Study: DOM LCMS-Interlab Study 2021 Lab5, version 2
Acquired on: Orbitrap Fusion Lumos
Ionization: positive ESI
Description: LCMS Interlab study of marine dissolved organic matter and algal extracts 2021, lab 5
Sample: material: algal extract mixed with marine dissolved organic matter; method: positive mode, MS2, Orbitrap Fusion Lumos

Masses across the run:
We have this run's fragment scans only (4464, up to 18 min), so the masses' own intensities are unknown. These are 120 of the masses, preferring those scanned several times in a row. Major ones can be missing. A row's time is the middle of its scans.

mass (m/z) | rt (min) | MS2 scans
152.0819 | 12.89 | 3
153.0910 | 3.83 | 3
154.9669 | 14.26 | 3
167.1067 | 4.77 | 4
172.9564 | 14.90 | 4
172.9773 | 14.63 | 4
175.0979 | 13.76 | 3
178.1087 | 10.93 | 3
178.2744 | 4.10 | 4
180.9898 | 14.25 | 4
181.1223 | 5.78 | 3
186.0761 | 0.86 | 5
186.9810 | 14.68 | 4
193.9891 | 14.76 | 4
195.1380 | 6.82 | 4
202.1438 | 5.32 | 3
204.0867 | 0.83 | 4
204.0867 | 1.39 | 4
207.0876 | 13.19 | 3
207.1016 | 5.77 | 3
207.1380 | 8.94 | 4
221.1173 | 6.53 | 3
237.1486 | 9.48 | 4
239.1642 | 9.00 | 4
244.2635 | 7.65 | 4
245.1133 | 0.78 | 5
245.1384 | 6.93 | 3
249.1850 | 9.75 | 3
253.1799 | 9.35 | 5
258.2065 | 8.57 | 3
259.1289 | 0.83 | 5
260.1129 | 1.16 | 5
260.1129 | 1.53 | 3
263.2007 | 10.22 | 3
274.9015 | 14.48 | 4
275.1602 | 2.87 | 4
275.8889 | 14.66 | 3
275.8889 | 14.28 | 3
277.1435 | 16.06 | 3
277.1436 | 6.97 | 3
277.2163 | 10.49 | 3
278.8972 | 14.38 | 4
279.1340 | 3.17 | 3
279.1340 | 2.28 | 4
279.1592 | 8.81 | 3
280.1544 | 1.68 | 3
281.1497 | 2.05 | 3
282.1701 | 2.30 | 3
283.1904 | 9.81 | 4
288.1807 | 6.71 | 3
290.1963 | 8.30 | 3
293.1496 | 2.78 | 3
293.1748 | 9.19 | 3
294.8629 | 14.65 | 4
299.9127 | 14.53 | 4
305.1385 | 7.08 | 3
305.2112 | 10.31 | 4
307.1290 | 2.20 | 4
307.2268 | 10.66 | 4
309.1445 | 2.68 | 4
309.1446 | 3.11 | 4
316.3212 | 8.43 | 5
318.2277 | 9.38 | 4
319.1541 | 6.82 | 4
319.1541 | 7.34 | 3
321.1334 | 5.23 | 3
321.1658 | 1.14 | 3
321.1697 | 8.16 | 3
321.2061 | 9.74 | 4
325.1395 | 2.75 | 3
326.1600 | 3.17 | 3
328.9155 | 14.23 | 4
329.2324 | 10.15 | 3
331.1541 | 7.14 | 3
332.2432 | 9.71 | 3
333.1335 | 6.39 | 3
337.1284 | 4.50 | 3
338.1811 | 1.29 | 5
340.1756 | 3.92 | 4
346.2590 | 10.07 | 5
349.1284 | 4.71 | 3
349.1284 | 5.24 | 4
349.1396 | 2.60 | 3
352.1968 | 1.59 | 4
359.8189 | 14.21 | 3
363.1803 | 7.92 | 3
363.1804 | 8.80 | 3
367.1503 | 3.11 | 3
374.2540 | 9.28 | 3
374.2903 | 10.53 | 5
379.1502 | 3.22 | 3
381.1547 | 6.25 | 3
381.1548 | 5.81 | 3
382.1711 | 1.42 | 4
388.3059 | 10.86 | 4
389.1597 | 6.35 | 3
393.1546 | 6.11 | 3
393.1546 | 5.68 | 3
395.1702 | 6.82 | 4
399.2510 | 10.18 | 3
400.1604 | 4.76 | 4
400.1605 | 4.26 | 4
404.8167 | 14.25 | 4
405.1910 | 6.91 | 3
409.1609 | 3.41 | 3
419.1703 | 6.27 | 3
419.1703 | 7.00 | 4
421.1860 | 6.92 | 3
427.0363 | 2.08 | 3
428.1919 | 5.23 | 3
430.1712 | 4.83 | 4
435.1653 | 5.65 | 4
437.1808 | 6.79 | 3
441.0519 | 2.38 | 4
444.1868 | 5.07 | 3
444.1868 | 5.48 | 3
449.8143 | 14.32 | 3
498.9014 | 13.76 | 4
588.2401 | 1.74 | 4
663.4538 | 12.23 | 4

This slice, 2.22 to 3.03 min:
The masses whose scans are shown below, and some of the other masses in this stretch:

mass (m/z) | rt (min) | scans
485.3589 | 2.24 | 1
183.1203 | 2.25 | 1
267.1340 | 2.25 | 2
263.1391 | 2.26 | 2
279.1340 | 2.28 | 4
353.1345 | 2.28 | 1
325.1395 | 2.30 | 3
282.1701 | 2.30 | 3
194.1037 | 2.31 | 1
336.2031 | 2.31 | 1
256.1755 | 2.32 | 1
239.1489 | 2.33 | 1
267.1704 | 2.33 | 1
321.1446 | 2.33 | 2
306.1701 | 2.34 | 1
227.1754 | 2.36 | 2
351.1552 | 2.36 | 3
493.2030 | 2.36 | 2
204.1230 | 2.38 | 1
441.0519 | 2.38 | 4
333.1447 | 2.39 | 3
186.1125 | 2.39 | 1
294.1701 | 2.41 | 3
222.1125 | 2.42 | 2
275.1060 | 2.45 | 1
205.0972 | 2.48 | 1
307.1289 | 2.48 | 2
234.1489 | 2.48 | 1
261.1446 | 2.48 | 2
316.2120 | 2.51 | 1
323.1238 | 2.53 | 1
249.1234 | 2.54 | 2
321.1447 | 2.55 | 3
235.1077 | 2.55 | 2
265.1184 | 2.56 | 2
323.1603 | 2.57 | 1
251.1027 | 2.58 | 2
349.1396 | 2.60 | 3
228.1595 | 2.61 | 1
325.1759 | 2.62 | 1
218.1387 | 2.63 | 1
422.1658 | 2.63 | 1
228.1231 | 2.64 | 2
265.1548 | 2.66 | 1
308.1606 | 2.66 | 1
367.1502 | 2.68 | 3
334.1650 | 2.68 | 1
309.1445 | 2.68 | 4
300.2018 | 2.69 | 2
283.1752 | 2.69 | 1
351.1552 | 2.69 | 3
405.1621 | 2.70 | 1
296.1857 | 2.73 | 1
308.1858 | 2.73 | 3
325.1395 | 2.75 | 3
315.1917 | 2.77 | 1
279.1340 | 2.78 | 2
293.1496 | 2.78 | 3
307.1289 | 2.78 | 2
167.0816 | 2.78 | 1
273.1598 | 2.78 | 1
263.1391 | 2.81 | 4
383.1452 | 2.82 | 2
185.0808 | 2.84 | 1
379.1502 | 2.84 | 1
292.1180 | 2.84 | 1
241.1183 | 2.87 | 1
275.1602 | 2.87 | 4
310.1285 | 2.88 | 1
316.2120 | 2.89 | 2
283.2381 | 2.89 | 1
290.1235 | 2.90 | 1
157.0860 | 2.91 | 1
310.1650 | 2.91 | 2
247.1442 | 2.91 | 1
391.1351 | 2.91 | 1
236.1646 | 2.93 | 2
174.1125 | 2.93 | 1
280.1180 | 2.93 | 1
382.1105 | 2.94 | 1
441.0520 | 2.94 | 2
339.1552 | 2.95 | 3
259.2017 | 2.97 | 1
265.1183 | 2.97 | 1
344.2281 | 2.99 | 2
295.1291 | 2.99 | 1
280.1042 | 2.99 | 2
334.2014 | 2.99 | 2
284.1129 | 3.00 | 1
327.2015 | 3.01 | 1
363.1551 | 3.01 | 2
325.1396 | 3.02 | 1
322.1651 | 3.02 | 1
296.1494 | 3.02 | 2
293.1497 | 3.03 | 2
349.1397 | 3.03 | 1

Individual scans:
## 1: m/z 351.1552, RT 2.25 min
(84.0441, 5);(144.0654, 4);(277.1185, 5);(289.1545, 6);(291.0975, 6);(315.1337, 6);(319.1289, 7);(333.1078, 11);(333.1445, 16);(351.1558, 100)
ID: Ion C17H23N2O6+, likely [M+H]+ of C17H22N2O6; structure open. Confidence 0.76.
Peaks:
  351.1558 C17H23N2O6+ (precursor)
  333.1445 C17H21N2O5+ (H2O lost)
  319.1289 C16H19N2O5+ (CH4O lost)
  315.1337 C17H19N2O4+ (2 H2O lost)
  291.0975 C14H15N2O5+ (C3H8O lost)
  289.1545 C16H21N2O3+ (CH2O3 lost)
  277.1185 C14H17N2O4+ (C3H6O2 lost)
  144.0654 C6H10NO3+
  84.0441 C4H6NO+

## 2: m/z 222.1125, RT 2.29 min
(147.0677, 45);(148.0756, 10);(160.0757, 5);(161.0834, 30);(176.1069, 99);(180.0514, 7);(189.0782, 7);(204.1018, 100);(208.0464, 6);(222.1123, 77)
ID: Ion formula C12H16NO3+; adduct and structure open. Confidence 1.00.
Peaks:
  222.1123 C12H16NO3+ (precursor)
  204.1018 C12H14NO2+ (H2O lost)
  176.1069 C11H14NO+ (CH2O2 lost)
  161.0834 C10H11NO+•
  160.0757 C10H10NO+ (C2H6O2 lost)
  148.0756 C9H10NO+ (C3H6O2 lost)
  147.0677 C9H9NO+•

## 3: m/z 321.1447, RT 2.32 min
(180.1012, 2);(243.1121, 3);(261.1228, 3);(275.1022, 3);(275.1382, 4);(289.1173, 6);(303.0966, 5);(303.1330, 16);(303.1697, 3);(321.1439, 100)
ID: Ion formula C16H21N2O5+; adduct and structure open. Confidence 0.99.
Peaks:
  321.1439 C16H21N2O5+ (precursor)
  303.1330 C16H19N2O4+ (H2O lost)
  289.1173 C15H17N2O4+ (CH4O lost)
  275.1382 C15H19N2O3+ (CH2O2 lost)
  275.1022 C14H15N2O4+ (C2H6O lost)
  261.1228 C14H17N2O3+ (C2H4O2 lost)
  243.1121 C14H15N2O2+ (C2H6O3 lost)
  180.1012 C10H14NO2+

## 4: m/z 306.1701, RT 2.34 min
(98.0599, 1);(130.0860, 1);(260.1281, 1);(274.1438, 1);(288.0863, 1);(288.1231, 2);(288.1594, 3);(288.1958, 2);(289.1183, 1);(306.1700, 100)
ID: Ion formula C17H24NO4+; adduct and structure open. Confidence 0.92.
Peaks:
  306.1700 C17H24NO4+ (precursor)
  288.1594 C17H22NO3+ (H2O lost)
  274.1438 C16H20NO3+ (CH4O lost)
  260.1281 C15H18NO3+ (C2H6O lost)
  130.0860 C6H12NO2+
  98.0599 C5H8NO+

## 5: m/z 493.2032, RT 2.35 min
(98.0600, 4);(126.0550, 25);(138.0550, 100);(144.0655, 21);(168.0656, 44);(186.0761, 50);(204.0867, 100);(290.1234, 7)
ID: Ion C20H33N2O12+, likely [M+H]+ of C20H32N2O12; structure open. Confidence 0.93. Likely class: Organooxygen compounds.
Peaks:
  290.1234 C12H20NO7+
  204.0867 C8H14NO5+
  186.0761 C8H12NO4+
  168.0656 C8H10NO3+
  144.0655 C6H10NO3+
  138.0550 C7H8NO2+
  126.0550 C6H8NO2+

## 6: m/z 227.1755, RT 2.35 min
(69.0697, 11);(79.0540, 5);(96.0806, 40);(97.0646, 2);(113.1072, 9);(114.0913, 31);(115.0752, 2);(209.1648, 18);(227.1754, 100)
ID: Ion formula C12H23N2O2+; adduct and structure open. Confidence 0.99.
Peaks:
  227.1754 C12H23N2O2+ (precursor)
  209.1648 C12H21N2O+ (H2O lost)
  115.0752 C6H11O2+
  114.0913 C6H12NO+
  113.1072 C6H13N2+
  97.0646 C6H9O+
  96.0806 C6H10N+
  79.0540 C6H7+
  69.0697 C5H9+

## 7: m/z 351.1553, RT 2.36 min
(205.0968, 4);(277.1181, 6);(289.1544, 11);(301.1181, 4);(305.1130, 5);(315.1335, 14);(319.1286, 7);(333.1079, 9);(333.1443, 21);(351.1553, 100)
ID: Ion C17H23N2O6+, likely [M+H]+ of C17H22N2O6; structure open. Confidence 0.77.
Peaks:
  351.1553 C17H23N2O6+ (precursor)
  333.1443 C17H21N2O5+ (H2O lost)
  319.1286 C16H19N2O5+ (CH4O lost)
  315.1335 C17H19N2O4+ (2 H2O lost)
  305.1130 C15H17N2O5+ (C2H6O lost)
  301.1181 C16H17N2O4+
  289.1544 C16H21N2O3+ (CH2O3 lost)
  277.1181 C14H17N2O4+ (C3H6O2 lost)
  205.0968 C11H13N2O2+

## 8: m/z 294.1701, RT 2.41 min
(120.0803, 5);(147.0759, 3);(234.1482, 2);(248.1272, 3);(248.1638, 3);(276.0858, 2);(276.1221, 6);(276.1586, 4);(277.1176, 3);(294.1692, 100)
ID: Ion formula C16H24NO4+; adduct and structure open. Confidence 1.00.
Peaks:
  294.1692 C16H24NO4+ (precursor)
  276.1586 C16H22NO3+ (H2O lost)
  248.1638 C15H22NO2+ (CH2O2 lost)
  248.1272 C14H18NO3+ (C2H6O lost)
  234.1482 C14H20NO2+ (C2H4O2 lost)
  120.0803 C8H10N+

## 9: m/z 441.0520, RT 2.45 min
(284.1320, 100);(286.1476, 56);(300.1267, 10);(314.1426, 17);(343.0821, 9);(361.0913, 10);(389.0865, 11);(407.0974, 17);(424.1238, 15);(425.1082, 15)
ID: Likely calcium adduct ion: CaC17H21O9S+. Confidence 0.53.

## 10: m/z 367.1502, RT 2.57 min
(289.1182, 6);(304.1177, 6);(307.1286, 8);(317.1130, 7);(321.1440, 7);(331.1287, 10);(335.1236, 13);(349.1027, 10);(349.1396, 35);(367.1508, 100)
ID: Ion formula C17H23N2O7+; adduct and structure open. A better scan would help confirm this. Confidence 0.97.
Peaks:
  367.1508 C17H23N2O7+ (precursor)
  349.1396 C17H21N2O6+ (H2O lost)
  335.1236 C16H19N2O6+ (CH4O lost)
  331.1287 C17H19N2O5+ (2 H2O lost)
  321.1440 C16H21N2O5+ (CH2O2 lost)
  317.1130 C16H17N2O5+
  307.1286 C15H19N2O5+ (C2H4O2 lost)
  304.1177 C16H18NO5+ (CH5NO2 lost)
  289.1182 C15H17N2O4+ (C2H6O3 lost)

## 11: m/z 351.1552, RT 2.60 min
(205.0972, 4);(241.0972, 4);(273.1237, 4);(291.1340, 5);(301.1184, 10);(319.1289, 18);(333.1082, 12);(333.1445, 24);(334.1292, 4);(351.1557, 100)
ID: Tentative composition C17H23N2O6+. Confidence 0.75.
Peaks:
  351.1557 C17H23N2O6+ (precursor)
  333.1445 C17H21N2O5+ (H2O lost)
  319.1289 C16H19N2O5+ (CH4O lost)
  301.1184 C16H17N2O4+
  291.1340 C15H19N2O4+ (C2H4O2 lost)
  273.1237 C15H17N2O3+ (C2H6O3 lost)
  241.0972 C14H13N2O2+
  205.0972 C11H13N2O2+

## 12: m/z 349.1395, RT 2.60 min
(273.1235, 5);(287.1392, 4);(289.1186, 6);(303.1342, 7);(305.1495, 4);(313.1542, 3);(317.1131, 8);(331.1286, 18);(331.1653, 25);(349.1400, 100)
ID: Ion formula C17H21N2O6+; adduct and structure open. Confidence 1.00.
Peaks:
  349.1400 C17H21N2O6+ (precursor)
  331.1286 C17H19N2O5+ (H2O lost)
  317.1131 C16H17N2O5+ (CH4O lost)
  305.1495 C16H21N2O4+ (CO2 lost)
  303.1342 C16H19N2O4+ (CH2O2 lost)
  289.1186 C15H17N2O4+ (C2H4O2 lost)
  287.1392 C16H19N2O3+ (CH2O3 lost)
  273.1235 C15H17N2O3+ (C2H4O3 lost)

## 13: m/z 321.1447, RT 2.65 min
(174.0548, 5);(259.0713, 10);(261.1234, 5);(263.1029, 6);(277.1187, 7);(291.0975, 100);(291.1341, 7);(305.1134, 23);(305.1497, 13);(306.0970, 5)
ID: Ion C16H21N2O5+, likely [M+H]+ of C16H20N2O5; structure open. Confidence 0.85.
Peaks:
  305.1134 C15H17N2O5+ (CH4 lost)
  291.1341 C15H19N2O4+ (CH2O lost)
  291.0975 C14H15N2O5+ (C2H6 lost)
  277.1187 C14H17N2O4+ (C2H4O lost)
  263.1029 C13H15N2O4+ (C3H6O lost)
  261.1234 C14H17N2O3+ (C2H4O2 lost)
  259.0713 C13H11N2O4+
  174.0548 C10H8NO2+

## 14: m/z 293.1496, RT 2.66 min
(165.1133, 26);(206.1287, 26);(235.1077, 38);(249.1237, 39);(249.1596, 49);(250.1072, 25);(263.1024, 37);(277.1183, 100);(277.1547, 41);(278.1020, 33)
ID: Likely calcium adduct ion: CaC9H25N4O4+. Confidence 0.60.

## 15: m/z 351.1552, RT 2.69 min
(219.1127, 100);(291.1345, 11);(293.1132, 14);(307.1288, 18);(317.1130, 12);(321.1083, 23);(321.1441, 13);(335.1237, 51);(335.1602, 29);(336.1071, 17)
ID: Tentative composition C17H23N2O6+. A better scan would help confirm this. Confidence 0.73.
Peaks:
  335.1237 C16H19N2O6+ (CH4 lost)
  321.1441 C16H21N2O5+ (CH2O lost)
  321.1083 C15H17N2O6+ (C2H6 lost)
  317.1130 C16H17N2O5+
  307.1288 C15H19N2O5+ (C2H4O lost)
  293.1132 C14H17N2O5+ (C3H6O lost)
  291.1345 C15H19N2O4+ (C2H4O2 lost)
  219.1127 C12H15N2O2+

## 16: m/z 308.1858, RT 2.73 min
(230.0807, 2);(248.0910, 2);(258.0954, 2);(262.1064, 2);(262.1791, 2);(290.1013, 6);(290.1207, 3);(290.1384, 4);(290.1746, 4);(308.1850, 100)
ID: Tentative composition C17H26NO4+. A better scan would help confirm this.

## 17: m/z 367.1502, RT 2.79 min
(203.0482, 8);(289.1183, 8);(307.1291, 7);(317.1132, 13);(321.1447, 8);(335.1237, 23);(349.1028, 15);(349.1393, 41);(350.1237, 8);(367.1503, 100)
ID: Ion C17H23N2O7+, likely [M+H]+ of C17H22N2O7; structure open. Confidence 0.71.
Peaks:
  367.1503 C17H23N2O7+ (precursor)
  350.1237 C17H20NO7+ (NH3 lost)
  349.1393 C17H21N2O6+ (H2O lost)
  335.1237 C16H19N2O6+ (CH4O lost)
  321.1447 C16H21N2O5+ (CH2O2 lost)
  317.1132 C16H17N2O5+
  307.1291 C15H19N2O5+ (C2H4O2 lost)
  289.1183 C15H17N2O4+ (C2H6O3 lost)

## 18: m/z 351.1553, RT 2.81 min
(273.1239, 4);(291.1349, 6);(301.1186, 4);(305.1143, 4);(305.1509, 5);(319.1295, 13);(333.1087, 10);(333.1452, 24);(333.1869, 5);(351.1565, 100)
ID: Ion formula C17H23N2O6+; adduct and structure open.

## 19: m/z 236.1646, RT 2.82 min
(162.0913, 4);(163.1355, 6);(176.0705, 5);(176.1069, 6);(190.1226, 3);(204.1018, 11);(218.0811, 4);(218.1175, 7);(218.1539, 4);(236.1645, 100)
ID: Ion C14H22NO2+, likely [M+H]+ of C14H21NO2; structure open. Confidence 0.85.
Peaks:
  236.1645 C14H22NO2+ (precursor)
  218.1539 C14H20NO+ (H2O lost)
  190.1226 C12H16NO+ (C2H6O lost)
  176.1069 C11H14NO+ (C3H8O lost)
  163.1355 C11H17N+•
  162.0913 C10H12NO+ (C4H10O lost)

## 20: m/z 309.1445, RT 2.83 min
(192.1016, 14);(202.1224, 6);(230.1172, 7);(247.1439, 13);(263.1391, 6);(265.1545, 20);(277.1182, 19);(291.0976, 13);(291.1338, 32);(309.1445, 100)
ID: Ion formula C15H21N2O5+; adduct and structure open. Confidence 1.00.
Peaks:
  309.1445 C15H21N2O5+ (precursor)
  291.1338 C15H19N2O4+ (H2O lost)
  277.1182 C14H17N2O4+ (CH4O lost)
  265.1545 C14H21N2O3+ (CO2 lost)
  263.1391 C14H19N2O3+ (CH2O2 lost)
  247.1439 C14H19N2O2+ (CH2O3 lost)
  230.1172 C14H16NO2+ (CH5NO3 lost)
  202.1224 C13H16NO+
  192.1016 C11H14NO2+

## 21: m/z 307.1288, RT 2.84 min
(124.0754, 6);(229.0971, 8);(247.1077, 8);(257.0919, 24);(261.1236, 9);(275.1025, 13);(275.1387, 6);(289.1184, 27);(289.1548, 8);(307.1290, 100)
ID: Ion formula C15H19N2O5+; adduct and structure open. Possibly formed in the source. Confidence 1.00.
Peaks:
  307.1290 C15H19N2O5+ (precursor)
  289.1184 C15H17N2O4+ (H2O lost)
  275.1025 C14H15N2O4+ (CH4O lost)
  261.1236 C14H17N2O3+ (CH2O2 lost)
  257.0919 C14H13N2O3+
  247.1077 C13H15N2O3+ (C2H4O2 lost)
  229.0971 C13H13N2O2+ (C2H6O3 lost)
  124.0754 C7H10NO+

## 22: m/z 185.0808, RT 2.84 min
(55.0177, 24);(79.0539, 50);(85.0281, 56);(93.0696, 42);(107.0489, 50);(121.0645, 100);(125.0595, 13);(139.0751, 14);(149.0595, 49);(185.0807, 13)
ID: Ion formula C9H13O4+; adduct and structure open. Confidence 0.98.
Peaks:
  185.0807 C9H13O4+ (precursor)
  149.0595 C9H9O2+ (2 H2O lost)
  139.0751 C8H11O2+ (CH2O2 lost)
  125.0595 C7H9O2+ (C2H4O2 lost)
  121.0645 C8H9O+ (CH2O2 + H2O lost)
  107.0489 C7H7O+ (C2H6O3 lost)
  93.0696 C7H9+ (C2H4O4 lost)
  85.0281 C4H5O2+
  79.0539 C6H7+
  55.0177 C3H3O+

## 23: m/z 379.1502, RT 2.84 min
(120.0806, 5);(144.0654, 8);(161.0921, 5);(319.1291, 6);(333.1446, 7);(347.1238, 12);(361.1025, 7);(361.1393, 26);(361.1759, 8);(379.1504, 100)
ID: Tentative composition C18H23N2O7+. Confidence 0.72.
Peaks:
  379.1504 C18H23N2O7+ (precursor)
  361.1393 C18H21N2O6+ (H2O lost)
  347.1238 C17H19N2O6+ (CH4O lost)
  333.1446 C17H21N2O5+ (CH2O2 lost)
  319.1291 C16H19N2O5+ (C2H4O2 lost)
  161.0921 C6H13N2O3+
  144.0654 C6H10NO3+
  120.0806 C8H10N+

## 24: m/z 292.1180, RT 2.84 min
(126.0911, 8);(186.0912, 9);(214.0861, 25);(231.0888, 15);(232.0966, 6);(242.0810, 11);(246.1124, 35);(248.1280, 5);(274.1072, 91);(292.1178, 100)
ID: Ion formula C15H18NO5+; adduct and structure open. Confidence 1.00.
Peaks:
  292.1178 C15H18NO5+ (precursor)
  274.1072 C15H16NO4+ (H2O lost)
  248.1280 C14H18NO3+ (CO2 lost)
  246.1124 C14H16NO3+ (CH2O2 lost)
  242.0810 C14H12NO3+
  232.0966 C13H14NO3+ (C2H4O2 lost)
  231.0888 C13H13NO3+•
  214.0861 C13H12NO2+ (C2H6O3 lost)
  186.0912 C12H12NO+
  126.0911 C7H12NO+

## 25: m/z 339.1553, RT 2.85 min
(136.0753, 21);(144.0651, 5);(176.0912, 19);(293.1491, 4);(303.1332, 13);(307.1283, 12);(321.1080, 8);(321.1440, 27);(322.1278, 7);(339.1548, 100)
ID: Ion C16H23N2O6+, likely [M+H]+ of C16H22N2O6; structure open. Confidence 0.87. Likely class: Carboxylic acids and derivatives.
Peaks:
  339.1548 C16H23N2O6+ (precursor)
  322.1278 C16H20NO6+ (NH3 lost)
  321.1440 C16H21N2O5+ (H2O lost)
  307.1283 C15H19N2O5+ (CH4O lost)
  303.1332 C16H19N2O4+ (2 H2O lost)
  293.1491 C15H21N2O4+ (CH2O2 lost)
  176.0912 C7H14NO4+
  144.0651 C6H10NO3+
  136.0753 C8H10NO+

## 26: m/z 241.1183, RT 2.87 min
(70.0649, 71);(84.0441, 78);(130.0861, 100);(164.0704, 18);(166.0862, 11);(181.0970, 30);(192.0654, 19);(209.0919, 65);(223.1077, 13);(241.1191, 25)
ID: Ion formula C11H17N2O4+; adduct and structure open. Confidence 1.00. Likely class: Carboxylic acids and derivatives. Possibly formed in the source.
Peaks:
  241.1191 C11H17N2O4+ (precursor)
  223.1077 C11H15N2O3+ (H2O lost)
  209.0919 C10H13N2O3+ (CH4O lost)
  192.0654 C10H10NO3+
  181.0970 C9H13N2O2+ (C2H4O2 lost)
  166.0862 C9H12NO2+ (C2H5NO2 lost)
  164.0704 C9H10NO2+ (C2H7NO2 lost)
  130.0861 C6H12NO2+
  84.0441 C4H6NO+
  70.0649 C4H8N+

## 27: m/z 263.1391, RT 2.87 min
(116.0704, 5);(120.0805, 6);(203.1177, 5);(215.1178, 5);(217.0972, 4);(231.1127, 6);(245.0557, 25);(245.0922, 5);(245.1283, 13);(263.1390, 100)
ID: Ion C14H19N2O3+, likely [M+H]+ of C14H18N2O3; structure open. A better scan would help confirm this. Confidence 0.85.
Peaks:
  263.1390 C14H19N2O3+ (precursor)
  245.1283 C14H17N2O2+ (H2O lost)
  231.1127 C13H15N2O2+ (CH4O lost)
  217.0972 C12H13N2O2+ (C2H6O lost)
  215.1178 C13H15N2O+ (CH4O2 lost)
  203.1177 C12H15N2O+ (C2H4O2 lost)
  120.0805 C8H10N+
  116.0704 C5H10NO2+

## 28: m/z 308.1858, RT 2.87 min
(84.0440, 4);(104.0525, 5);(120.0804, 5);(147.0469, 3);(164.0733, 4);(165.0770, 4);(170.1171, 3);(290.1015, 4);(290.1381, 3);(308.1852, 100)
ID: Tentative composition C17H26NO4+.

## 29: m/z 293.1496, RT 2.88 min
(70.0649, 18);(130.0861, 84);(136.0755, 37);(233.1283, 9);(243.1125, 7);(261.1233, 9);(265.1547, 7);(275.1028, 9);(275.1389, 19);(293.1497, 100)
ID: Ion formula C15H21N2O4+; adduct and structure open. Confidence 1.00. Likely class: Carboxylic acids and derivatives. Possibly formed in the source.
Peaks:
  293.1497 C15H21N2O4+ (precursor)
  275.1389 C15H19N2O3+ (H2O lost)
  265.1547 C14H21N2O3+ (CO lost)
  261.1233 C14H17N2O3+ (CH4O lost)
  243.1125 C14H15N2O2+
  233.1283 C13H17N2O2+ (C2H4O2 lost)
  136.0755 C8H10NO+
  130.0861 C6H12NO2+
  70.0649 C4H8N+

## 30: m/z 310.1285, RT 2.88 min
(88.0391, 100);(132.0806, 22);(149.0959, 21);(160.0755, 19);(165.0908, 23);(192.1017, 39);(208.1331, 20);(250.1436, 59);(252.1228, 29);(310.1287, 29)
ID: Ion C15H20NO6+, likely [M+H]+ of C15H19NO6; structure open. Confidence 0.97.
Peaks:
  310.1287 C15H20NO6+ (precursor)
  252.1228 C13H18NO4+ (C2H2O2 lost)
  208.1331 C12H18NO2+
  192.1017 C11H14NO2+
  165.0908 C10H13O2+
  160.0755 C10H10NO+
  149.0959 C10H13O+
  132.0806 C9H10N+
  88.0391 C3H6NO2+

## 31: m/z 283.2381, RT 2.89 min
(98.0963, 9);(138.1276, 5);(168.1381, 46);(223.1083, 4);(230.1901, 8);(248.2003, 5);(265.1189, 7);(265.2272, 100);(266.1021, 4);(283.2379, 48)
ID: Ion formula C16H31N2O2+; adduct and structure open. Confidence 0.91.
Peaks:
  283.2379 C16H31N2O2+ (precursor)
  265.2272 C16H29N2O+ (H2O lost)
  248.2003 C16H26NO+ (H2O + NH3 lost)
  230.1901 C16H24N+ (2 H2O + NH3 lost)
  168.1381 C10H18NO+
  138.1276 C9H16N+
  98.0963 C6H12N+

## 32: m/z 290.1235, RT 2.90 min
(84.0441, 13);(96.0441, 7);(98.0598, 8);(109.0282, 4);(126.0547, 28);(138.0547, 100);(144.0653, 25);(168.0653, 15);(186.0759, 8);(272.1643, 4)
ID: Ion formula C12H20NO7+; adduct and structure open. Confidence 1.00. Likely class: Organooxygen compounds.
Peaks:
  186.0759 C8H12NO4+
  168.0653 C8H10NO3+
  144.0653 C6H10NO3+
  138.0547 C7H8NO2+
  126.0547 C6H8NO2+
  98.0598 C5H8NO+
  96.0441 C5H6NO+
  84.0441 C4H6NO+

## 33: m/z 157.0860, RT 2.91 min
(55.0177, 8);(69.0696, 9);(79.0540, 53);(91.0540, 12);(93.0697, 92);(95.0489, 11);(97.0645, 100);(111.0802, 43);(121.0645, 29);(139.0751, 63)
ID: Ion formula C8H13O3+; adduct and structure open. Confidence 1.00.
Peaks:
  139.0751 C8H11O2+ (H2O lost)
  121.0645 C8H9O+ (2 H2O lost)
  111.0802 C7H11O+ (CH2O2 lost)
  97.0645 C6H9O+ (C2H4O2 lost)
  95.0489 C6H7O+ (C2H6O2 lost)
  93.0697 C7H9+ (CH2O2 + H2O lost)
  91.0540 C7H7+
  79.0540 C6H7+ (C2H6O3 lost)
  69.0696 C5H9+ (C3H4O3 lost)
  55.0177 C3H3O+

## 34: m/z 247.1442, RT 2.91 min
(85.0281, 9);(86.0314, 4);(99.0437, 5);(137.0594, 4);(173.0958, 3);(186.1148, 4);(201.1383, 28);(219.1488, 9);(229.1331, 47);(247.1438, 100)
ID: Ion formula C14H19N2O2+; adduct and structure open. Confidence 0.98.
Peaks:
  247.1438 C14H19N2O2+ (precursor)
  229.1331 C14H17N2O+ (H2O lost)
  219.1488 C13H19N2O+ (CO lost)
  201.1383 C13H17N2+ (CH2O2 lost)
  173.0958 C12H13O+ (C2H6N2O lost)
  137.0594 C8H9O2+
  99.0437 C5H7O2+
  85.0281 C4H5O2+

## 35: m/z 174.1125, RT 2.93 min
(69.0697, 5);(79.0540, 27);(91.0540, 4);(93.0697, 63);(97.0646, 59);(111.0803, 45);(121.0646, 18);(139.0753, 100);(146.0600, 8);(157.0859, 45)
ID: Ion C8H16NO3+, likely [M+NH4]+ of C8H12O3; structure open. Confidence 0.93.
Peaks:
  157.0859 C8H13O3+ (NH3 lost)
  139.0753 C8H11O2+ (H2O + NH3 lost)
  121.0646 C8H9O+ (2 H2O + NH3 lost)
  111.0803 C7H11O+ (CH5NO2 lost)
  97.0646 C6H9O+ (C2H7NO2 lost)
  93.0697 C7H9+
  91.0540 C7H7+
  79.0540 C6H7+
  69.0697 C5H9+

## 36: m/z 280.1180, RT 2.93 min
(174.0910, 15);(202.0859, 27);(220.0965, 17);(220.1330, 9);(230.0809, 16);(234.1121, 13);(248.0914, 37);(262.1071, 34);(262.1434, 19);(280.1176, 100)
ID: Ion formula C14H18NO5+; adduct and structure open. Confidence 1.00.
Peaks:
  280.1176 C14H18NO5+ (precursor)
  262.1071 C14H16NO4+ (H2O lost)
  248.0914 C13H14NO4+ (CH4O lost)
  234.1121 C13H16NO3+ (CH2O2 lost)
  230.0809 C13H12NO3+
  220.0965 C12H14NO3+ (C2H4O2 lost)
  202.0859 C12H12NO2+ (C2H6O3 lost)
  174.0910 C11H12NO+

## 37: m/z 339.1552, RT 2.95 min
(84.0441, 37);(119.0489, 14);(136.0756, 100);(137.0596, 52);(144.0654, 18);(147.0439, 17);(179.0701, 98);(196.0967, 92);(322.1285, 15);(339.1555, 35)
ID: Ion formula C16H23N2O6+; adduct and structure open. Confidence 1.00. Likely class: Carboxylic acids and derivatives.
Peaks:
  339.1555 C16H23N2O6+ (precursor)
  322.1285 C16H20NO6+ (NH3 lost)
  196.0967 C10H14NO3+
  179.0701 C10H11O3+
  147.0439 C9H7O2+
  144.0654 C6H10NO3+
  137.0596 C8H9O2+
  136.0756 C8H10NO+
  119.0489 C8H7O+
  84.0441 C4H6NO+

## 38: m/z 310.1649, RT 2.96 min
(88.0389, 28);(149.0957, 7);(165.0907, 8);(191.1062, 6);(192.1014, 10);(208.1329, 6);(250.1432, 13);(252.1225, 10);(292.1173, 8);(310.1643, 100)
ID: Ion formula C16H24NO5+; adduct and structure open. Confidence 1.00.
Peaks:
  310.1643 C16H24NO5+ (precursor)
  252.1225 C13H18NO4+ (C3H6O lost)
  250.1432 C14H20NO3+ (C2H4O2 lost)
  208.1329 C12H18NO2+
  192.1014 C11H14NO2+
  191.1062 C12H15O2+
  165.0907 C10H13O2+
  149.0957 C10H13O+
  88.0389 C3H6NO2+

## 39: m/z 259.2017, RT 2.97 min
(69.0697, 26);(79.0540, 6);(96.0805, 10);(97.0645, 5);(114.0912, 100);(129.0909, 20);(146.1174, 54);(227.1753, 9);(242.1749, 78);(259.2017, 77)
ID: Ion C13H27N2O3+, likely [M+H]+ of C13H26N2O3; structure open. Confidence 0.99. Likely class: Fatty Acyls.
Peaks:
  259.2017 C13H27N2O3+ (precursor)
  242.1749 C13H24NO3+ (NH3 lost)
  227.1753 C12H23N2O2+ (CH4O lost)
  146.1174 C7H16NO2+
  129.0909 C7H13O2+
  114.0912 C6H12NO+
  97.0645 C6H9O+
  96.0805 C6H10N+
  79.0540 C6H7+
  69.0697 C5H9+
Ranked candidates for C13H26N2O3 [M+H]+:
  methyl 6-(6-aminohexanoylamino)hexanoate, COC(=O)CCCCCNC(=O)CCCCCN (in silico) 0.14
  something else 0.86

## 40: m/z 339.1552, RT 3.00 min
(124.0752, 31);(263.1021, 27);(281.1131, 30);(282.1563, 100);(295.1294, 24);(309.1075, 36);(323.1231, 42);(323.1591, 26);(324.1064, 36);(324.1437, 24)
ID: Tentative composition C16H23N2O6+. Confidence 0.54.
Peaks:
  323.1231 C15H19N2O6+ (CH4 lost)
  309.1075 C14H17N2O6+ (C2H6 lost)
  295.1294 C14H19N2O5+ (C2H4O lost)
  282.1563 C14H22N2O4+•
  281.1131 C13H17N2O5+ (C3H6O lost)
  263.1021 C13H15N2O4+ (C3H8O2 lost)
  124.0752 C7H10NO+
Ranked candidates for C16H22N2O6 [M+H]+:
  Aziridyl benzoquinone, COCCOC1=C(N2CC2)C(=O)C(OCCOC)=C(N2CC2)C1=O 0.37
  something else 0.63

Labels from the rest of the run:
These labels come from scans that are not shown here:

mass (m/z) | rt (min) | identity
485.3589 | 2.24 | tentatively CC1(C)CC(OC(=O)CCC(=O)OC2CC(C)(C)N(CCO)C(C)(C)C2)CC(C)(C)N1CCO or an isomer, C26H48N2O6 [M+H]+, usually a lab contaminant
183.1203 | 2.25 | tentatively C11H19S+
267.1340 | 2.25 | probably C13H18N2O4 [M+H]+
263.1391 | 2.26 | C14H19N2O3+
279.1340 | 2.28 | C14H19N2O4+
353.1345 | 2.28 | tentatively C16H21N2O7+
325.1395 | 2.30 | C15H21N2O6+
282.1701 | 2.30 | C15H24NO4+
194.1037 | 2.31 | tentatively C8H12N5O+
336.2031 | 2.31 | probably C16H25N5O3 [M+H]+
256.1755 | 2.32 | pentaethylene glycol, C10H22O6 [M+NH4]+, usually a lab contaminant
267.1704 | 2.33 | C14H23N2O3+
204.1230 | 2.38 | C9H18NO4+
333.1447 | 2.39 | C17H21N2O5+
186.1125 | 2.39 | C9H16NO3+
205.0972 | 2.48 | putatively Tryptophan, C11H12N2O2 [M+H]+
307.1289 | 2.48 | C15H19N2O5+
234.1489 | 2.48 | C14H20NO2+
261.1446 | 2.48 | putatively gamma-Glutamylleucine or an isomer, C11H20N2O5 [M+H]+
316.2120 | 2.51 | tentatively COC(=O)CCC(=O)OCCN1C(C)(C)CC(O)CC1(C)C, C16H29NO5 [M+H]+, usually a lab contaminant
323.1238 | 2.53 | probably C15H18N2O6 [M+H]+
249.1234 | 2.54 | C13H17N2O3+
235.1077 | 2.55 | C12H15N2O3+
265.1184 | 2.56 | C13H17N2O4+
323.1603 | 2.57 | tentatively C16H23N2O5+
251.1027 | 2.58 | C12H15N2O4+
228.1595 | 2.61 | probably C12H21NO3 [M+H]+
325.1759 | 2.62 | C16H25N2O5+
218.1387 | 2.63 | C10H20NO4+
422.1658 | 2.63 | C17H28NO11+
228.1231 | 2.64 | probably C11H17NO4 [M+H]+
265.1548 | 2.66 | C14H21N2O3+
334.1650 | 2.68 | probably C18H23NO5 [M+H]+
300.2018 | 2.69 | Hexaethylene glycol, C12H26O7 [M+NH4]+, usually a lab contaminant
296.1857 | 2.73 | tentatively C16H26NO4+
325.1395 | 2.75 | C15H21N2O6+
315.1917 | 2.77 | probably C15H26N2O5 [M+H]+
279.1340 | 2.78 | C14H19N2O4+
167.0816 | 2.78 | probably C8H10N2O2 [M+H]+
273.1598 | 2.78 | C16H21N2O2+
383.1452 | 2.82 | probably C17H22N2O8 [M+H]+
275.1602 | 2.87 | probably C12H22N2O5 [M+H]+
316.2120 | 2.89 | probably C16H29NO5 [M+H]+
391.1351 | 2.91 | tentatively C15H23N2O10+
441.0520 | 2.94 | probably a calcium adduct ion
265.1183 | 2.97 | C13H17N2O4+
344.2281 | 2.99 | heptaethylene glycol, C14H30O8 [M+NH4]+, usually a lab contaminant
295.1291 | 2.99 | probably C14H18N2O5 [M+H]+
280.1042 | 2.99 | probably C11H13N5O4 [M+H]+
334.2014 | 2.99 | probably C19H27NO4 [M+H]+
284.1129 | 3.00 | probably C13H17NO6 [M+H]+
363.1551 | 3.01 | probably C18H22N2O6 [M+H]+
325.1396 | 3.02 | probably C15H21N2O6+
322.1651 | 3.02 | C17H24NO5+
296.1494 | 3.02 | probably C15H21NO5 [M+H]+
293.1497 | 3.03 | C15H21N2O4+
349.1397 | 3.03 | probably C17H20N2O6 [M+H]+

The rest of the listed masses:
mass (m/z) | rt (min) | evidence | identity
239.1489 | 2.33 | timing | probably [M+H]+ of the molecule that gives 256.1755 (pentaethylene glycol), usually a lab contaminant
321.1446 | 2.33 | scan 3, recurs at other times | C16H21N2O5+ (perhaps background, or a peak's tail)
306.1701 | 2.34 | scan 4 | C17H24NO4+
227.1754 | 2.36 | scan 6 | C12H23N2O2+
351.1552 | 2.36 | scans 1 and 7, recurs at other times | probably C17H22N2O6 [M+H]+ (perhaps background, or a peak's tail)
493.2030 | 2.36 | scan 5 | probably C20H32N2O12 [M+H]+
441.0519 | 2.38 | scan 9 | probably a calcium adduct ion
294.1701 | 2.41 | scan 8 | C16H24NO4+
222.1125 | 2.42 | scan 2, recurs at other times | C12H16NO3+ (perhaps background, or a peak's tail)
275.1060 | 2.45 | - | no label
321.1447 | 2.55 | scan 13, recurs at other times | probably C16H20N2O5 [M+H]+ (perhaps background, or a peak's tail)
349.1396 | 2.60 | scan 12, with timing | probably [M+H-H2O]+ of the molecule that gives 367.1502 (C17H22N2O7)
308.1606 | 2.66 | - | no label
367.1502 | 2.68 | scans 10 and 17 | probably C17H22N2O7 [M+H]+
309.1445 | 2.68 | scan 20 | C15H21N2O5+
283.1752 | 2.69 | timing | probably [M+H]+ of the molecule that gives 300.2018 (Hexaethylene glycol), usually a lab contaminant
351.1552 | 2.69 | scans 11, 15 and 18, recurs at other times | tentatively C17H23N2O6+ (perhaps background, or a peak's tail)
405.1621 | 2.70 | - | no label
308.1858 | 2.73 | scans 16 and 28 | tentatively C17H26NO4+
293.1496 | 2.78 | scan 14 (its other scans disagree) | probably a calcium adduct ion
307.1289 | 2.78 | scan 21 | C15H19N2O5+
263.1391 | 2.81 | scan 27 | probably C14H18N2O3 [M+H]+
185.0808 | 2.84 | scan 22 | C9H13O4+
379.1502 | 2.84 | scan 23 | tentatively C18H23N2O7+
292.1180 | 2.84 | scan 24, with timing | probably [M+H-H2O]+ of the molecule that gives 310.1285 (C15H19NO6)
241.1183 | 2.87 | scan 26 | C11H17N2O4+
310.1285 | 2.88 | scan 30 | probably C15H19NO6 [M+H]+
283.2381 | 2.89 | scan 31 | C16H31N2O2+
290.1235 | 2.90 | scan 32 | C12H20NO7+
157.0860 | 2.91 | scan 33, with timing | probably [M+H]+ of the molecule that gives 174.1125 (C8H12O3)
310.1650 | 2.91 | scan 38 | C16H24NO5+
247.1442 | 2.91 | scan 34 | C14H19N2O2+
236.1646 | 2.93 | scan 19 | probably C14H21NO2 [M+H]+
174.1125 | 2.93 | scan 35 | probably C8H12O3 [M+NH4]+
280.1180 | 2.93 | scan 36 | C14H18NO5+
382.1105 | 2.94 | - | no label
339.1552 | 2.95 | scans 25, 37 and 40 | probably C16H22N2O6 [M+H]+
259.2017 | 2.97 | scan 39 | probably C13H26N2O3 [M+H]+
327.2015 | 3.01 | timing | probably [M+H]+ of the molecule that gives 344.2281 (heptaethylene glycol), usually a lab contaminant

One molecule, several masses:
- At 2.32 min, 2 masses probably come from one molecule, pentaethylene glycol (C10H22O6), usually a lab contaminant: 256.1755 [M+NH4]+ and 239.1489 [M+H]+.
- At 2.68 min, 2 masses probably come from one molecule, C17H22N2O7: 367.1502 [M+H]+ and 349.1396 [M+H-H2O]+.
- At 2.69 min, 2 masses probably come from one molecule, Hexaethylene glycol (C12H26O7), usually a lab contaminant: 300.2018 [M+NH4]+ and 283.1752 [M+H]+.
- At 2.88 min, 2 masses probably come from one molecule, C15H19NO6: 310.1285 [M+H]+ and 292.1180 [M+H-H2O]+.
- At 2.93 min, 2 masses probably come from one molecule, C8H12O3: 174.1125 [M+NH4]+ and 157.0860 [M+H]+.
- At 2.99 min, 2 masses probably come from one molecule, heptaethylene glycol (C14H30O8), usually a lab contaminant: 344.2281 [M+NH4]+ and 327.2015 [M+H]+.